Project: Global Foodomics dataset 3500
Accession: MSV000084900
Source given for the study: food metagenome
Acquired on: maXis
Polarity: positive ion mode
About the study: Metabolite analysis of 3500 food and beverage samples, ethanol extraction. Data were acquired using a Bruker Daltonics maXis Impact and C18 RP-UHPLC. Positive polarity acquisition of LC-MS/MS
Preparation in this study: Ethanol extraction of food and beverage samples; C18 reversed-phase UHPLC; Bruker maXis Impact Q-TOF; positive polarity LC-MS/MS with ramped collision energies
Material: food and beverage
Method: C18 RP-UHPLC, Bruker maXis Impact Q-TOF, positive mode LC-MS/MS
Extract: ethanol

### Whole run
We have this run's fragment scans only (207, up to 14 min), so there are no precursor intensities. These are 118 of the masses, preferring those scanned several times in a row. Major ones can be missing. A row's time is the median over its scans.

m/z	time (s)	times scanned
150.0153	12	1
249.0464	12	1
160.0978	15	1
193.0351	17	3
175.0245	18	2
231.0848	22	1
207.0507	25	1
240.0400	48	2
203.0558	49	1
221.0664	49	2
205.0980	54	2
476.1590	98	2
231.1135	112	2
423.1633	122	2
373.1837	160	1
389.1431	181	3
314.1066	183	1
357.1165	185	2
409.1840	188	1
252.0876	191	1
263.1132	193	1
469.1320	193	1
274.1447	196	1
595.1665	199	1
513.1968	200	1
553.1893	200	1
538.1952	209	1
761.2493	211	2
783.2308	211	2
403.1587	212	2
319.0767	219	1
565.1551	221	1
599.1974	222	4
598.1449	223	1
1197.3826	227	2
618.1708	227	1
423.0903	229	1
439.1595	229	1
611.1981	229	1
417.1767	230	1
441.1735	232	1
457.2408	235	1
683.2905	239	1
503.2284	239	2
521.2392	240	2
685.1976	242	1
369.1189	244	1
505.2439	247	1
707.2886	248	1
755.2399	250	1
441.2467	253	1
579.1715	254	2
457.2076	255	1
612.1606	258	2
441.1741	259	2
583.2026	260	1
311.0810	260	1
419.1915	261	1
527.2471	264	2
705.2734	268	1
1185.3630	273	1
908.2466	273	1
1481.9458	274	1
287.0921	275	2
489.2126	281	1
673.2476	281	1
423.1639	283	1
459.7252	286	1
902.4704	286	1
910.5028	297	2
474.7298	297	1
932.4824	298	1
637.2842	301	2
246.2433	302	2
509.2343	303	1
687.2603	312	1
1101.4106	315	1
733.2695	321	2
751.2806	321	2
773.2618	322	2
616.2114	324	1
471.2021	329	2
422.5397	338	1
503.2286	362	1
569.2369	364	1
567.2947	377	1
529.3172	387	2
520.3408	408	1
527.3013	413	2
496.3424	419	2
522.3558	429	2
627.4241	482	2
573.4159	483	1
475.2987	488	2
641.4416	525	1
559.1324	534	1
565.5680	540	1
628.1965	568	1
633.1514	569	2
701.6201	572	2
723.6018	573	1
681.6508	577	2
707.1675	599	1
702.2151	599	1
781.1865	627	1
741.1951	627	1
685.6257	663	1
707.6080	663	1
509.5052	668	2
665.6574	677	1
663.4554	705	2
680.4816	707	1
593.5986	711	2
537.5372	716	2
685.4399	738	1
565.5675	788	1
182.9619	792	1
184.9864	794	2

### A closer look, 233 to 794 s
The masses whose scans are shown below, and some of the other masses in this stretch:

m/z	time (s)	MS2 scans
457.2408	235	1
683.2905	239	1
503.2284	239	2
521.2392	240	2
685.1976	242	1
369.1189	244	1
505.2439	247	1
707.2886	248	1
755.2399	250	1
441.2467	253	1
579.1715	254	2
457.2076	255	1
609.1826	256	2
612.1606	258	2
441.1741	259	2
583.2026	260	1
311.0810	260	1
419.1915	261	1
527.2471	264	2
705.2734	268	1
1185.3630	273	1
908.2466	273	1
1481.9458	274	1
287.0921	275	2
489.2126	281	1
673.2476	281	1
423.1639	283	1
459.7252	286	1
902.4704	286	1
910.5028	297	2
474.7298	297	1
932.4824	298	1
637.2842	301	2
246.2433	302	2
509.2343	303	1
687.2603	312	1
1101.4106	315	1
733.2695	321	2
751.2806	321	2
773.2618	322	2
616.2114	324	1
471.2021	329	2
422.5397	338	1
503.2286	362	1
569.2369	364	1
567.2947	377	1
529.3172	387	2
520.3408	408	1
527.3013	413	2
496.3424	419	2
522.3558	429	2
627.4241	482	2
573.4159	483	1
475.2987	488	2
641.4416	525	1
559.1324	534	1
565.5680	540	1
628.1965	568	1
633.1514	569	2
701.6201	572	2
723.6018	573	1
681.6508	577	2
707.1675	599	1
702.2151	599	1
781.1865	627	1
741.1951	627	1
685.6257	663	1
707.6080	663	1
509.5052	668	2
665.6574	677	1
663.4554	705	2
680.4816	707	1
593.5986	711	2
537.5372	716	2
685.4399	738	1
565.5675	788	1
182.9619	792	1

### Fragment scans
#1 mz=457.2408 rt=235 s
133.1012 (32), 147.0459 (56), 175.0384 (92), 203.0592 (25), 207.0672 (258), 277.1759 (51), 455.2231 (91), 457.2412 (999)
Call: Best ion formula, uncertain: C21H38NaO9+. A better scan would help confirm this.
Peak formulas, by exact mass:
457.2412 = C21H38NaO9+ (precursor)
207.0672 = C11H11O4+
147.0459 = C9H7O2+
133.1012 = C10H13+

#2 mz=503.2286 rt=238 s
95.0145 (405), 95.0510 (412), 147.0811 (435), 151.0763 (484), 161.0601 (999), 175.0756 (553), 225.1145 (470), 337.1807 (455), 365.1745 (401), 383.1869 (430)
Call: Likely formula C27H34O9 ([M+H]+, ion C27H35O9+).
Peak formulas, by exact mass:
383.1869 = C23H27O5+ (loss of C4H8O4)
365.1745 = C23H25O4+ (loss of C4H10O5)
337.1807 = C22H25O3+ (loss of C5H10O6)
225.1145 = C12H17O4+
175.0756 = C11H11O2+
161.0601 = C10H9O2+
151.0763 = C9H11O2+
147.0811 = C10H11O+
95.0145 = C5H3O2+

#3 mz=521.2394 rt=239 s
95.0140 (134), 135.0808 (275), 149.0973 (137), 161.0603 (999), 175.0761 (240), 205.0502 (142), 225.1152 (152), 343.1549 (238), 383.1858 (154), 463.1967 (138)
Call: Likely formula C27H36O10 ([M+H]+, ion C27H37O10+).
Peak formulas, by exact mass:
463.1967 = C24H31O9+ (loss of C3H6O)
383.1858 = C23H27O5+ (loss of C4H10O5)
343.1549 = C20H23O5+ (loss of C7H14O5)
225.1152 = C12H17O4+
205.0502 = C11H9O4+
175.0761 = C11H11O2+
161.0603 = C10H9O2+
149.0973 = C10H13O+
135.0808 = C9H11O+
95.0140 = C5H3O2+

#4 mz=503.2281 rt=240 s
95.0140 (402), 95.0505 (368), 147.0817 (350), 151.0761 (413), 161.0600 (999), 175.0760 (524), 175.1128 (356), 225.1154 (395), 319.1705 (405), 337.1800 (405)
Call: Comes out with scan 3, and the two masses fit one molecule, C27H36O10, as [M+H]+ there and [M+H-H2O]+ here. So this ion is probably C27H35O9+.
Peak formulas, by exact mass:
337.1800 = C22H25O3+ (loss of C5H10O6)
319.1705 = C22H23O2+ (loss of C5H12O7)
175.1128 = C12H15O+
175.0760 = C11H11O2+
161.0600 = C10H9O2+
151.0761 = C9H11O2+
147.0817 = C10H11O+
95.0505 = C6H7O+
95.0140 = C5H3O2+

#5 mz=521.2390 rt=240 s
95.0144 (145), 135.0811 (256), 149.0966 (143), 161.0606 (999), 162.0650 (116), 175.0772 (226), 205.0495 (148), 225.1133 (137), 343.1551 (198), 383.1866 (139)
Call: Likely formula C27H36O10 ([M+H]+, ion C27H37O10+).
Peak formulas, by exact mass:
383.1866 = C23H27O5+ (loss of C4H10O5)
343.1551 = C20H23O5+ (loss of C7H14O5)
225.1133 = C12H17O4+
205.0495 = C11H9O4+
175.0772 = C11H11O2+
161.0606 = C10H9O2+
149.0966 = C10H13O+
135.0811 = C9H11O+
95.0144 = C5H3O2+

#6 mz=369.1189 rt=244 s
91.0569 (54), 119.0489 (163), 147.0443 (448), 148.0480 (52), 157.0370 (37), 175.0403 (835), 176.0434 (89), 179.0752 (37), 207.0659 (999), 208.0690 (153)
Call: Ion formula C17H21O9+; adduct and structure open. Class: Cinnamic acids and derivatives.
Peak formulas, by exact mass:
207.0659 = C11H11O4+ (loss of C6H10O5)
175.0403 = C10H7O3+ (loss of C7H14O6)
147.0443 = C9H7O2+
119.0489 = C8H7O+

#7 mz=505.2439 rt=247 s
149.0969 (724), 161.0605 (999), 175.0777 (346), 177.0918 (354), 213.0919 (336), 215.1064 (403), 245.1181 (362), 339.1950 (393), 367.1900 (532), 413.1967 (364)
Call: Likely formula C27H36O9 ([M+H]+, ion C27H37O9+).
Peak formulas, by exact mass:
413.1967 = C24H29O6+ (loss of C3H8O3)
367.1900 = C23H27O4+ (loss of C4H10O5)
245.1181 = C15H17O3+
215.1064 = C14H15O2+
213.0919 = C14H13O2+
177.0918 = C11H13O2+
175.0777 = C11H11O2+
161.0605 = C10H9O2+
149.0969 = C10H13O+
Ranked candidates for C27H36O9 [M+H]+:
COC(=O)CC(O)C1(C)C(C(C)(C)O)CC(=O)C2(C)C1CCC1(C)C(c3ccoc3)OC(=O)C3OC312 0.10
none of these 0.90

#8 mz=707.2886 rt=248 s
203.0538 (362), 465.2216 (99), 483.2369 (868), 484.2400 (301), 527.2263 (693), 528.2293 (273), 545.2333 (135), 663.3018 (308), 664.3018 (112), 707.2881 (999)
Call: Best ion formula, uncertain: C33H48NaO15+.
Peak formulas, by exact mass:
707.2881 = C33H48NaO15+ (precursor)
663.3018 = C32H48NaO13+ (loss of CO2)
527.2263 = C27H36NaO9+ (loss of C6H12O6)
483.2369 = C26H36NaO7+
465.2216 = C17H37O14+
203.0538 = C6H12NaO6+

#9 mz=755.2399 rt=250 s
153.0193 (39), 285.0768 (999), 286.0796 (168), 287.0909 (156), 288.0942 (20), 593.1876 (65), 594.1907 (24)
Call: Likely formula C34H42O19 ([M+H]+, ion C34H43O19+). Class: Flavonoids.
Peak formulas, by exact mass:
593.1876 = C28H33O14+ (loss of C6H10O5)
285.0768 = C16H13O5+
Ranked candidates for C34H42O19 [M+H]+:
COc1ccc(-c2cc(=O)c3c(O)cc(OC4OC(COC5OC(C)C(O)C(O)C5O)C(O)C(O)C4OC4OC(CO)C(O)C(O)C4O)cc3o2)cc1 0.13
none of these 0.87

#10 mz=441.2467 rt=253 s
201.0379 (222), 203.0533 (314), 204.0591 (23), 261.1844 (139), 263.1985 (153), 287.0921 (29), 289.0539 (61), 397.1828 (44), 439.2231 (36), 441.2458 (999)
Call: Likely formula C21H38O8 ([M+Na]+, ion C21H38NaO8+).
Peak formulas, by exact mass:
441.2458 = C21H38NaO8+ (precursor)
263.1985 = C15H28NaO2+ (loss of C6H10O6)
261.1844 = C15H26NaO2+ (loss of C6H12O6)
203.0533 = C6H12NaO6+
201.0379 = C6H10NaO6+

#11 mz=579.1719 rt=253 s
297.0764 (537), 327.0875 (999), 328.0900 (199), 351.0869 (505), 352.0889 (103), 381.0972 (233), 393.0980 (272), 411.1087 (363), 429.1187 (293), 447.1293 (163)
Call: Likely formula C27H30O14 ([M+H]+, ion C27H31O14+). Class: Flavonoids.
Peak formulas, by exact mass:
447.1293 = C22H23O10+ (loss of C5H8O4)
429.1187 = C22H21O9+ (loss of C5H10O5)
411.1087 = C22H19O8+ (loss of C5H12O6)
381.0972 = C21H17O7+ (loss of C6H14O7)
351.0869 = C20H15O6+
327.0875 = C18H15O6+
297.0764 = C17H13O5+

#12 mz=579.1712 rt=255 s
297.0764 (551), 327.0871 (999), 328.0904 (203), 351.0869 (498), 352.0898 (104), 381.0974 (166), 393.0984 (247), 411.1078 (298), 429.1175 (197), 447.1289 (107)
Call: Likely formula C27H30O14 ([M+H]+, ion C27H31O14+).
Peak formulas, by exact mass:
447.1289 = C22H23O10+ (loss of C5H8O4)
429.1175 = C22H21O9+ (loss of C5H10O5)
411.1078 = C22H19O8+ (loss of C5H12O6)
381.0974 = C21H17O7+ (loss of C6H14O7)
351.0869 = C20H15O6+
327.0871 = C18H15O6+
297.0764 = C17H13O5+

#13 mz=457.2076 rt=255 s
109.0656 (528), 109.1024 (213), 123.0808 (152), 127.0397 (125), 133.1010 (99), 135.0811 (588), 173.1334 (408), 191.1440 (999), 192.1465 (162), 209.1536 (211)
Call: Ion formula C22H33O10+; adduct and structure open.
Peak formulas, by exact mass:
209.1536 = C13H21O2+
191.1440 = C13H19O+
173.1334 = C13H17+
135.0811 = C9H11O+
133.1010 = C10H13+
127.0397 = C6H7O3+
123.0808 = C8H11O+
109.1024 = C8H13+
109.0656 = C7H9O+

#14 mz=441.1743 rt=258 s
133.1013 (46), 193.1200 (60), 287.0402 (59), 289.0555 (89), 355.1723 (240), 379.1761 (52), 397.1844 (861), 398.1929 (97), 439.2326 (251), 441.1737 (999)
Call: Likely formula C19H30O10 ([M+Na]+, ion C19H30NaO10+).
Peak formulas, by exact mass:
441.1737 = C19H30NaO10+ (precursor)
397.1844 = C18H30NaO8+ (loss of CO2)
379.1761 = C18H28NaO7+ (loss of CH2O3)
193.1200 = C10H18NaO2+
133.1013 = C10H13+

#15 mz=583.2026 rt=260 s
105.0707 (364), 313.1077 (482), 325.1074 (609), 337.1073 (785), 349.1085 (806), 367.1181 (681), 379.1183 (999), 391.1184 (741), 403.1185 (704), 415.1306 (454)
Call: Likely O=C(CCc1ccccc1)c1c(O)c(C2OC(CO)C(O)C(O)C2O)c(O)c(C2OC(CO)C(O)C(O)C2O)c1O (C27H34O14, [M+H]+). Much of the strong signal is not assigned to this ion.

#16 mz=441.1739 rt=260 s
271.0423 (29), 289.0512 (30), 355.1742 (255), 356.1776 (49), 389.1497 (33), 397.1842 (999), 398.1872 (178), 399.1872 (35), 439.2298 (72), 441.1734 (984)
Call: Likely formula C19H30O10 ([M+Na]+, ion C19H30NaO10+).
Peak formulas, by exact mass:
441.1734 = C19H30NaO10+ (precursor)
397.1842 = C18H30NaO8+ (loss of CO2)
355.1742 = C16H28NaO7+ (loss of C3H2O3)

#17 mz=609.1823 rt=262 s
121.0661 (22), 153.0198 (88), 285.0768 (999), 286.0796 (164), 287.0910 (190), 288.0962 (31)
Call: Ion formula C28H33O15+; adduct and structure open.
Peak formulas, by exact mass:
285.0768 = C16H13O5+
153.0198 = C7H5O4+

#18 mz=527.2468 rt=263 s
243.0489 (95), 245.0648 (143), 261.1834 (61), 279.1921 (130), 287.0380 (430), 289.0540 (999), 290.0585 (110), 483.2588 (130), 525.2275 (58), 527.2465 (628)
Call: Likely formula C24H40O11 ([M+Na]+, ion C24H40NaO11+).
Peak formulas, by exact mass:
527.2465 = C24H40NaO11+ (precursor)
483.2588 = C23H40NaO9+ (loss of CO2)
289.0540 = C9H14NaO9+
287.0380 = C9H12NaO9+
261.1834 = C15H26NaO2+
245.0648 = C8H14NaO7+
243.0489 = C8H12NaO7+

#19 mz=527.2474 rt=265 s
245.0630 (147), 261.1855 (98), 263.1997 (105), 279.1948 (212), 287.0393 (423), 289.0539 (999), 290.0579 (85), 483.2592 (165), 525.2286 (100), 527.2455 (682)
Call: Likely formula C24H40O11 ([M+Na]+, ion C24H40NaO11+).
Peak formulas, by exact mass:
527.2455 = C24H40NaO11+ (precursor)
483.2592 = C23H40NaO9+ (loss of CO2)
289.0539 = C9H14NaO9+
287.0393 = C9H12NaO9+
279.1948 = C15H28NaO3+
263.1997 = C15H28NaO2+

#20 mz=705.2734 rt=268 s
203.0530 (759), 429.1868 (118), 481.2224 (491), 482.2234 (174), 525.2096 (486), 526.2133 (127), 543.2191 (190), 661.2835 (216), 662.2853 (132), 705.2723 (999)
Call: Losses from the precursor: CO2 to 661.2835, C6H10O5 to 543.2191, C6H12O6 to 525.2096.

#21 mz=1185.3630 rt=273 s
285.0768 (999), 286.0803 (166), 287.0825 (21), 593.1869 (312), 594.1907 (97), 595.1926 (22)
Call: Ion formula C56H65O28+; adduct and structure open.
Peak formulas, by exact mass:
285.0768 = C16H13O5+
Ranked candidates for C28H32O14 [2M+H]+:
Fortunellin, COc1ccc(-c2cc(=O)c3c(O)cc(OC4OC(CO)C(O)C(O)C4OC4OC(C)C(O)C(O)C4O)cc3o2)cc1 0.22
Acacetin-7-O-rutinoside, COc1ccc(-c2cc(=O)c3c(O)cc(OC4OC(COC5OC(C)C(O)C(O)C5O)C(O)C(O)C4O)cc3o2)cc1 0.05
none of these 0.73

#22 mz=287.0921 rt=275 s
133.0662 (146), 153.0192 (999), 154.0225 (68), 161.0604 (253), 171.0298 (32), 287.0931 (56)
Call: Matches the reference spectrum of isosakuranetin. Formula C16H14O5, ion [M+H]+, structure COc1ccc(C2CC(=O)c3c(O)cc(O)cc3O2)cc1. Class: Phenylpropanoids and polyketides > Flavonoids.
Peak formulas, by exact mass:
287.0931 = C16H15O5+ (precursor)
161.0604 = C10H9O2+ (loss of C6H6O3)
153.0192 = C7H5O4+ (loss of C9H10O)
133.0662 = C9H9O+ (loss of C7H6O4)

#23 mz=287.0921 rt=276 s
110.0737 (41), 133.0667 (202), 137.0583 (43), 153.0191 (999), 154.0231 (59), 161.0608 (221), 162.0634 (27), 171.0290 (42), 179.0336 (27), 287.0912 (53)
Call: Level 2: isosakuranetin | C16H14O5 | [M+H]+ | c1(OC)ccc(C2CC(=O)c3c(O)cc(O)cc3O2)cc1. Compound class: Flavonoids.
Peak formulas, by exact mass:
287.0912 = C16H15O5+ (precursor)
161.0608 = C10H9O2+ (loss of C6H6O3)
153.0191 = C7H5O4+ (loss of C9H10O)
133.0667 = C9H9O+ (loss of C7H6O4)

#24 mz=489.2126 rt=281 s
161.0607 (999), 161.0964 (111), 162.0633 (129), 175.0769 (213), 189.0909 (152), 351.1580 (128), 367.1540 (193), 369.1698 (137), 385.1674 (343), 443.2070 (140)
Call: Likely formula C26H32O9 ([M+H]+, ion C26H33O9+).
Peak formulas, by exact mass:
443.2070 = C25H31O7+ (loss of CH2O2)
385.1674 = C22H25O6+ (loss of C4H8O3)
369.1698 = C22H25O5+ (loss of C4H8O4)
367.1540 = C22H23O5+ (loss of C4H10O4)
189.0909 = C12H13O2+
175.0769 = C11H11O2+
161.0964 = C11H13O+
161.0607 = C10H9O2+

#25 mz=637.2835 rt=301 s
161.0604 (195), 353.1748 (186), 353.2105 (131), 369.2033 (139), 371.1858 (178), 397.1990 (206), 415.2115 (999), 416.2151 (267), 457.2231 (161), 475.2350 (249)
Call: Losses from the precursor: C6H10O5 to 475.2350, C6H12O6 to 457.2231.

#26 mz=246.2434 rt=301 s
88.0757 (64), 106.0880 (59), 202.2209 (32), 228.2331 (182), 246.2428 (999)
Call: Ion formula C14H32NO2+; adduct and structure open.
Peak formulas, by exact mass:
246.2428 = C14H32NO2+ (precursor)
228.2331 = C14H30NO+ (loss of H2O)

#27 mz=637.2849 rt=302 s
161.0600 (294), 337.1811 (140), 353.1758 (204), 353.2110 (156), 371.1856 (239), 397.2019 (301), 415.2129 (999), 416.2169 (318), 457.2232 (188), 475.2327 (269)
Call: Losses from the precursor: C6H10O5 to 475.2327, C6H12O6 to 457.2232. Candidate ion formulas, none certain: C30H46NaO13+ 0.08.

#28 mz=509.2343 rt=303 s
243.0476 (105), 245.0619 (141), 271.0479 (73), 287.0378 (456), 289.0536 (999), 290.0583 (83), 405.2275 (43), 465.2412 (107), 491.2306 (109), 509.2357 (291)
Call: Likely formula C24H38O10 ([M+Na]+, ion C24H38NaO10+).
Peak formulas, by exact mass:
509.2357 = C24H38NaO10+ (precursor)
491.2306 = C24H36NaO9+ (loss of H2O)
289.0536 = C9H14NaO9+
287.0378 = C9H12NaO9+
271.0479 = C11H11O8+
245.0619 = C17H9O2+
243.0476 = C8H12NaO7+

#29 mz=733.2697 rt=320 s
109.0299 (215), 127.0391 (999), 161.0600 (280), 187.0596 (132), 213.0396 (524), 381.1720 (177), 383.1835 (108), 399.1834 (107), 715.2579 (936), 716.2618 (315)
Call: Best ion formula, uncertain: C36H45O16+.
Peak formulas, by exact mass:
399.1834 = C23H27O6+
383.1835 = C30H23+
381.1720 = C23H25O5+
213.0396 = C9H9O6+
161.0600 = C10H9O2+
127.0391 = C6H7O3+
109.0299 = C6H5O2+

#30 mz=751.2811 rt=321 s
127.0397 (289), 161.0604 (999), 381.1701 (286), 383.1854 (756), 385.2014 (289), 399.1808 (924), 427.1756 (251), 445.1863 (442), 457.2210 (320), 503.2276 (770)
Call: Best ion formula, uncertain: C36H47O17+.
Peak formulas, by exact mass:
503.2276 = C27H35O9+
445.1863 = C24H29O8+
427.1756 = C24H27O7+
399.1808 = C23H27O6+
385.2014 = C23H29O5+
383.1854 = C23H27O5+
381.1701 = C23H25O5+
161.0604 = C10H9O2+
127.0397 = C6H7O3+

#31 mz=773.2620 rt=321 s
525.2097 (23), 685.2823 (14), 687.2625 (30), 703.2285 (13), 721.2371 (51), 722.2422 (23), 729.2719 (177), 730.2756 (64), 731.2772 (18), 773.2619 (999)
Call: Losses from the precursor: CO2 to 729.2719, C3H2O3 to 687.2625.

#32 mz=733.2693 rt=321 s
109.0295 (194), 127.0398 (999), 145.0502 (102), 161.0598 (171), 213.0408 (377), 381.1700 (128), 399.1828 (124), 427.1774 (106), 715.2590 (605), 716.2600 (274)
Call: Best ion formula, uncertain: C36H45O16+.
Peak formulas, by exact mass:
715.2590 = C36H43O15+ (loss of H2O)
427.1774 = C24H27O7+
399.1828 = C23H27O6+
381.1700 = C23H25O5+
213.0408 = C9H9O6+
161.0598 = C10H9O2+
145.0502 = C6H9O4+
127.0398 = C6H7O3+
109.0295 = C6H5O2+

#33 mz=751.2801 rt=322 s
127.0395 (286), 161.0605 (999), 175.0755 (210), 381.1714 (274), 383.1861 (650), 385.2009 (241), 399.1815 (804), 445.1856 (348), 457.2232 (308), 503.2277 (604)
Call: Best ion formula, uncertain: C36H47O17+.
Peak formulas, by exact mass:
503.2277 = C27H35O9+
457.2232 = C26H33O7+
445.1856 = C24H29O8+
399.1815 = C23H27O6+
385.2009 = C23H29O5+
383.1861 = C23H27O5+
381.1714 = C23H25O5+
175.0755 = C11H11O2+
161.0605 = C10H9O2+
127.0395 = C6H7O3+

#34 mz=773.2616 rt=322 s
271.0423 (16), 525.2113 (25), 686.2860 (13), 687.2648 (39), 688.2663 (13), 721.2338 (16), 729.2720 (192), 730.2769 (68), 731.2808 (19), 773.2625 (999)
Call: Losses from the precursor: CO2 to 729.2720, C3H2O3 to 687.2648.

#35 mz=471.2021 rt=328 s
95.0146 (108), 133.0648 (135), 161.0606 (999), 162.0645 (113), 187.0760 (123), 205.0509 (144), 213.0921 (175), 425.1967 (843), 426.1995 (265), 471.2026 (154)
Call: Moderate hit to Limonin, CC1(C)OC2CC(=O)OCC23C1CC(=O)C1(C)C3CCC2(C)C(c3ccoc3)OC(=O)C3OC321; C26H30O8 as [M+H]+. The formula is firmer than the structure.
Peak formulas, by exact mass:
471.2026 = C26H31O8+ (precursor)
425.1967 = C25H29O6+ (loss of CH2O2)
213.0921 = C14H13O2+
205.0509 = C11H9O4+
187.0760 = C12H11O2+
161.0606 = C10H9O2+
133.0648 = C9H9O+

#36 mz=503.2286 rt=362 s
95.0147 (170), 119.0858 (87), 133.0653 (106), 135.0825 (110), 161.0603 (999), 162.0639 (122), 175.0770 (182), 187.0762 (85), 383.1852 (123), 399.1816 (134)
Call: Best ion formula, uncertain: C27H35O9+.
Peak formulas, by exact mass:
399.1816 = C23H27O6+ (loss of C4H8O3)
383.1852 = C23H27O5+ (loss of C4H8O4)
187.0762 = C12H11O2+
175.0770 = C11H11O2+
161.0603 = C10H9O2+
133.0653 = C9H9O+
119.0858 = C9H11+
Ranked candidates for C27H34O9 [M+H]+:
Isocyclocalamin, COC(=O)CC1OC(C)(C)C2C(O)C(=O)C3(C)C(CCC4(C)C(c5ccoc5)OC(=O)C5OC543)C12C 0.10
Cyclocalamin, COC(=O)CC1OC(C)(C)C2C(=O)C(O)C3(C)C(CCC4(C)C(c5ccoc5)OC(=O)C5OC543)C12C 0.07
none of these 0.83

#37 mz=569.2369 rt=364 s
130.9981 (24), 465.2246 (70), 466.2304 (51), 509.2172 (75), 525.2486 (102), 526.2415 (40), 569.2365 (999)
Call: Best ion formula, uncertain: C29H38NaO10+.
Peak formulas, by exact mass:
569.2365 = C29H38NaO10+ (precursor)
525.2486 = C28H38NaO8+ (loss of CO2)
509.2172 = C27H34NaO8+ (loss of C2H4O2)
465.2246 = C26H34NaO6+ (loss of C3H4O4)
130.9981 = C4H3O5+

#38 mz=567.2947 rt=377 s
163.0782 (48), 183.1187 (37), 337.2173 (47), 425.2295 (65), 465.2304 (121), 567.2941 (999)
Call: Best ion formula, uncertain: C31H44NaO8+.
Peak formulas, by exact mass:
567.2941 = C31H44NaO8+ (precursor)
425.2295 = C24H34NaO5+ (loss of C7H10O3)
183.1187 = C14H15+

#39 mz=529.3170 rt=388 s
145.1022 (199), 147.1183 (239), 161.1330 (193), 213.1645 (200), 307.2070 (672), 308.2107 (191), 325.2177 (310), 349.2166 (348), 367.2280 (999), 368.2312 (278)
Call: Best ion formula, uncertain: C31H45O7+.
Peak formulas, by exact mass:
367.2280 = C24H31O3+ (loss of C7H14O4)
349.2166 = C24H29O2+ (loss of C7H16O5)
325.2177 = C22H29O2+
307.2070 = C22H27O+
213.1645 = C16H21+
161.1330 = C12H17+
147.1183 = C11H15+
145.1022 = C11H13+

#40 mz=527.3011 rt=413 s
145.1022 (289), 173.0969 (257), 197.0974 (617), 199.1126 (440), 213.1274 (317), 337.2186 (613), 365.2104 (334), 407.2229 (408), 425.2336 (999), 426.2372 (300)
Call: Best ion formula, uncertain: C31H43O7+.
Peak formulas, by exact mass:
425.2336 = C26H33O5+ (loss of C5H10O2)
407.2229 = C26H31O4+ (loss of C5H12O3)
337.2186 = C23H29O2+ (loss of C8H14O5)
213.1274 = C15H17O+
199.1126 = C14H15O+
197.0974 = C14H13O+
173.0969 = C12H13O+
145.1022 = C11H13+

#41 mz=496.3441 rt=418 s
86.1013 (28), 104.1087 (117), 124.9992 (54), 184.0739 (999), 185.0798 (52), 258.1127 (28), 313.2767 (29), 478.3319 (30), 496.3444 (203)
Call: Ion formula C24H51NO7P+; adduct and structure open. Class: Glycerophospholipids.
Peak formulas, by exact mass:
496.3444 = C24H51NO7P+ (precursor)
184.0739 = C5H15NO4P+
104.1087 = C5H14NO+

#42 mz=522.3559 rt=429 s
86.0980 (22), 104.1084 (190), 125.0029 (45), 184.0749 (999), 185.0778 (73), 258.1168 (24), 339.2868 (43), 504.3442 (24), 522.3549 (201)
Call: Fragments are those of a lysophosphatidylcholine. Mass fits LPC 18:1, C26H52NO7P, as [M+H]+.
Peak formulas, by exact mass:
522.3549 = C26H53NO7P+ (precursor)
184.0749 = C5H15NO4P+
104.1084 = C5H14NO+

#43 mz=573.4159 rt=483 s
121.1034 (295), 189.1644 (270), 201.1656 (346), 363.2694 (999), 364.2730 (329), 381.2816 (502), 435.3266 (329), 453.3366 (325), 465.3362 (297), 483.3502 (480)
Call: Best ion formula, uncertain: C35H57O6+.
Peak formulas, by exact mass:
483.3502 = C31H47O4+ (loss of C4H10O2)
453.3366 = C30H45O3+ (loss of C5H12O3)
381.2816 = C26H37O2+ (loss of C9H20O4)
201.1656 = C15H21+
189.1644 = C14H21+

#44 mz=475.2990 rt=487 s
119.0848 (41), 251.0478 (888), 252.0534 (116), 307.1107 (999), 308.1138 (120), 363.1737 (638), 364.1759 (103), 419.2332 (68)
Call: Likely formula C28H43O4P ([M+H]+, ion C28H44O4P+). Class: Organic phosphoric acids and derivatives.
Peak formulas, by exact mass:
363.1737 = C20H28O4P+ (loss of C8H16)
307.1107 = C16H20O4P+ (loss of C12H24)
251.0478 = C12H12O4P+

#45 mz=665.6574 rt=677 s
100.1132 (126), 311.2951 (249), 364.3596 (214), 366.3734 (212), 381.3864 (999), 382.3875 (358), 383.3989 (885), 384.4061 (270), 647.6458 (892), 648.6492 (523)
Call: Likely formula C42H84N2O3 ([M+H]+, ion C42H85N2O3+). Class: Fatty Acyls.
Peak formulas, by exact mass:
647.6458 = C42H83N2O2+ (loss of H2O)
381.3864 = C24H49N2O+
366.3734 = C24H48NO+
364.3596 = C24H46NO+
311.2951 = C20H39O2+
100.1132 = C6H14N+
Ranked candidates for C42H84N2O3 [M+H]+:
CCCCCCCCCCCCCCCCCC(=O)NCCCCCCNC(=O)CCCCCCCCCCC(O)CCCCCC (in silico) 0.19
none of these 0.81

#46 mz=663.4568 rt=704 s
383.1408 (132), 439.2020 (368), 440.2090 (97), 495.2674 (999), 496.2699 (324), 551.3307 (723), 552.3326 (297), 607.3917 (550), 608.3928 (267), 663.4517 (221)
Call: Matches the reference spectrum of Tris(2,4-di-tert-butylphenyl)phosphate. Formula C42H63O4P, ion [M+H]+, structure c1(C(C)(C)C)cc(C(C)(C)C)ccc1OP(=O)(Oc1ccc(C(C)(C)C)cc1C(C)(C)C)Oc1ccc(C(C)(C)C)cc1C(C)(C)C. (Organic acids and derivatives / Organic phosphoric acids and derivatives).
Peak formulas, by exact mass:
663.4517 = C42H64O4P+ (precursor)
607.3917 = C38H56O4P+ (loss of C4H8)
551.3307 = C34H48O4P+ (loss of C8H16)
495.2674 = C30H40O4P+ (loss of C12H24)
383.1408 = C22H24O4P+

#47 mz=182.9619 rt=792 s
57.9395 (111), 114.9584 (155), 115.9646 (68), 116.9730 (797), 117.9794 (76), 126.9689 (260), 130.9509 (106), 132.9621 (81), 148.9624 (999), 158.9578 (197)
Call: Likely inorganic or metal-containing ion.

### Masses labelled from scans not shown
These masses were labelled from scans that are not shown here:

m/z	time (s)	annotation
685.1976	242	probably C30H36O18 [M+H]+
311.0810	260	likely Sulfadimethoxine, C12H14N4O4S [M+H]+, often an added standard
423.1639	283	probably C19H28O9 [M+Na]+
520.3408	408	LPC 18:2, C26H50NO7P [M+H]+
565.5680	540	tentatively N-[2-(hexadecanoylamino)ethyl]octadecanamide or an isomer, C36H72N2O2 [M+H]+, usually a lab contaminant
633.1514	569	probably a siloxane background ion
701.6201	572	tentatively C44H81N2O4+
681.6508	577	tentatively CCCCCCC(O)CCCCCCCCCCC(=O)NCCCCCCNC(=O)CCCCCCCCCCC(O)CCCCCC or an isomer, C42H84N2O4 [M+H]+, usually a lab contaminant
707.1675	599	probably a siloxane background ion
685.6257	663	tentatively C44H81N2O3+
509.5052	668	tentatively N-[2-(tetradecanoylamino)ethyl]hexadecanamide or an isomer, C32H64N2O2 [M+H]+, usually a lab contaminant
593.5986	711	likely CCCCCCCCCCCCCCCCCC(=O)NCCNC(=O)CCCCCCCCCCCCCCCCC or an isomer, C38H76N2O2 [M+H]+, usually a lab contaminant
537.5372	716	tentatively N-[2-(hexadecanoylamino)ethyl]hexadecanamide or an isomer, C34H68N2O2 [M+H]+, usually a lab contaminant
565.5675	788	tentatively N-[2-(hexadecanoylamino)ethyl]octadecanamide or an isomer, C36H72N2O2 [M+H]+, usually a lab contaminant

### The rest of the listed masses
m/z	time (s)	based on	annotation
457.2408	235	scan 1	tentatively C21H38NaO9+
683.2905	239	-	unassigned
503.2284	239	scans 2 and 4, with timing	probably [M+H-H2O]+ of the molecule that gives 521.2392 (C27H36O10)
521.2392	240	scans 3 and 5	probably C27H36O10 [M+H]+
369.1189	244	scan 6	C17H21O9+
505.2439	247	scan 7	probably C27H36O9 [M+H]+
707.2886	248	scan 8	tentatively C33H48NaO15+
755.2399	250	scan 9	probably C34H42O19 [M+H]+
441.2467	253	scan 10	probably C21H38O8 [M+Na]+
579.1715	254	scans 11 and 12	probably C27H30O14 [M+H]+
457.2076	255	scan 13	C22H33O10+
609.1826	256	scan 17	C28H33O15+
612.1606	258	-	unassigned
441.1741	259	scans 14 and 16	probably C19H30O10 [M+Na]+
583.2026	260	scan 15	likely O=C(CCc1ccccc1)c1c(O)c(C2OC(CO)C(O)C(O)C2O)c(O)c(C2OC(CO)C(O)C(O)C2O)c1O, C27H34O14 [M+H]+ (the spectrum may be mixed)
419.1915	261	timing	probably [M+H]+ of the molecule that gives 441.1741 (C19H30O10)
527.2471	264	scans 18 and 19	probably C24H40O11 [M+Na]+
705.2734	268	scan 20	unassigned
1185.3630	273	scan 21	C56H65O28+
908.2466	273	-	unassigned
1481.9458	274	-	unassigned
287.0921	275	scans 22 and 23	putatively isosakuranetin, C16H14O5 [M+H]+
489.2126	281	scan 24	probably C26H32O9 [M+H]+
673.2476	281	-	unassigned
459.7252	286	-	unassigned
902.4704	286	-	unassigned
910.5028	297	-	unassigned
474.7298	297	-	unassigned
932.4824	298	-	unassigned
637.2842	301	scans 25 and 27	unassigned
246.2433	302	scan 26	C14H32NO2+
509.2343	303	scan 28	probably C24H38O10 [M+Na]+
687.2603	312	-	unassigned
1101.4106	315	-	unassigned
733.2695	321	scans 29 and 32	tentatively C36H45O16+
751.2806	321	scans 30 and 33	tentatively C36H47O17+
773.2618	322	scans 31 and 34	unassigned
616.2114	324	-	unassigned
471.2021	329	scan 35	tentatively Limonin or an isomer, C26H30O8 [M+H]+
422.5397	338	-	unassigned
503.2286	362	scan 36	tentatively C27H35O9+
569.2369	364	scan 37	tentatively C29H38NaO10+
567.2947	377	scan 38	tentatively C31H44NaO8+
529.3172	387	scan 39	tentatively C31H45O7+
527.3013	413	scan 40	tentatively C31H43O7+
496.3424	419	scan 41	C24H51NO7P+
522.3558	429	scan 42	LPC 18:1, C26H52NO7P [M+H]+
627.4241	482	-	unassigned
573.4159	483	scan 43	tentatively C35H57O6+
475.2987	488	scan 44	probably C28H43O4P [M+H]+
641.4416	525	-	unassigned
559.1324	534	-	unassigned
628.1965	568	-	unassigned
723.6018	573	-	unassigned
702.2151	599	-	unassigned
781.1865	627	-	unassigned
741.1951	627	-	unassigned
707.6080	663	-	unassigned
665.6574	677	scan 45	probably C42H84N2O3 [M+H]+
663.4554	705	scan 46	putatively Tris(2,4-di-tert-butylphenyl)phosphate, C42H63O4P [M+H]+, usually a lab contaminant
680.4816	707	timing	probably [M+NH4]+ of the molecule that gives 663.4554 (putatively Tris(2,4-di-tert-butylphenyl)phosphate), usually a lab contaminant
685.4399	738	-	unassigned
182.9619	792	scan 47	probably an inorganic or metal-containing ion

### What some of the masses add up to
- At 240 s, 2 masses probably come from one molecule, C27H36O10: 521.2392 [M+H]+ and 503.2284 [M+H-H2O]+.
- At 259 s, 2 masses probably come from one molecule, C19H30O10: 441.1741 [M+Na]+ and 419.1915 [M+H]+.
- At 705 s, 2 masses probably come from one molecule, putatively Tris(2,4-di-tert-butylphenyl)phosphate (C42H63O4P), usually a lab contaminant: 663.4554 [M+H]+ and 680.4816 [M+NH4]+.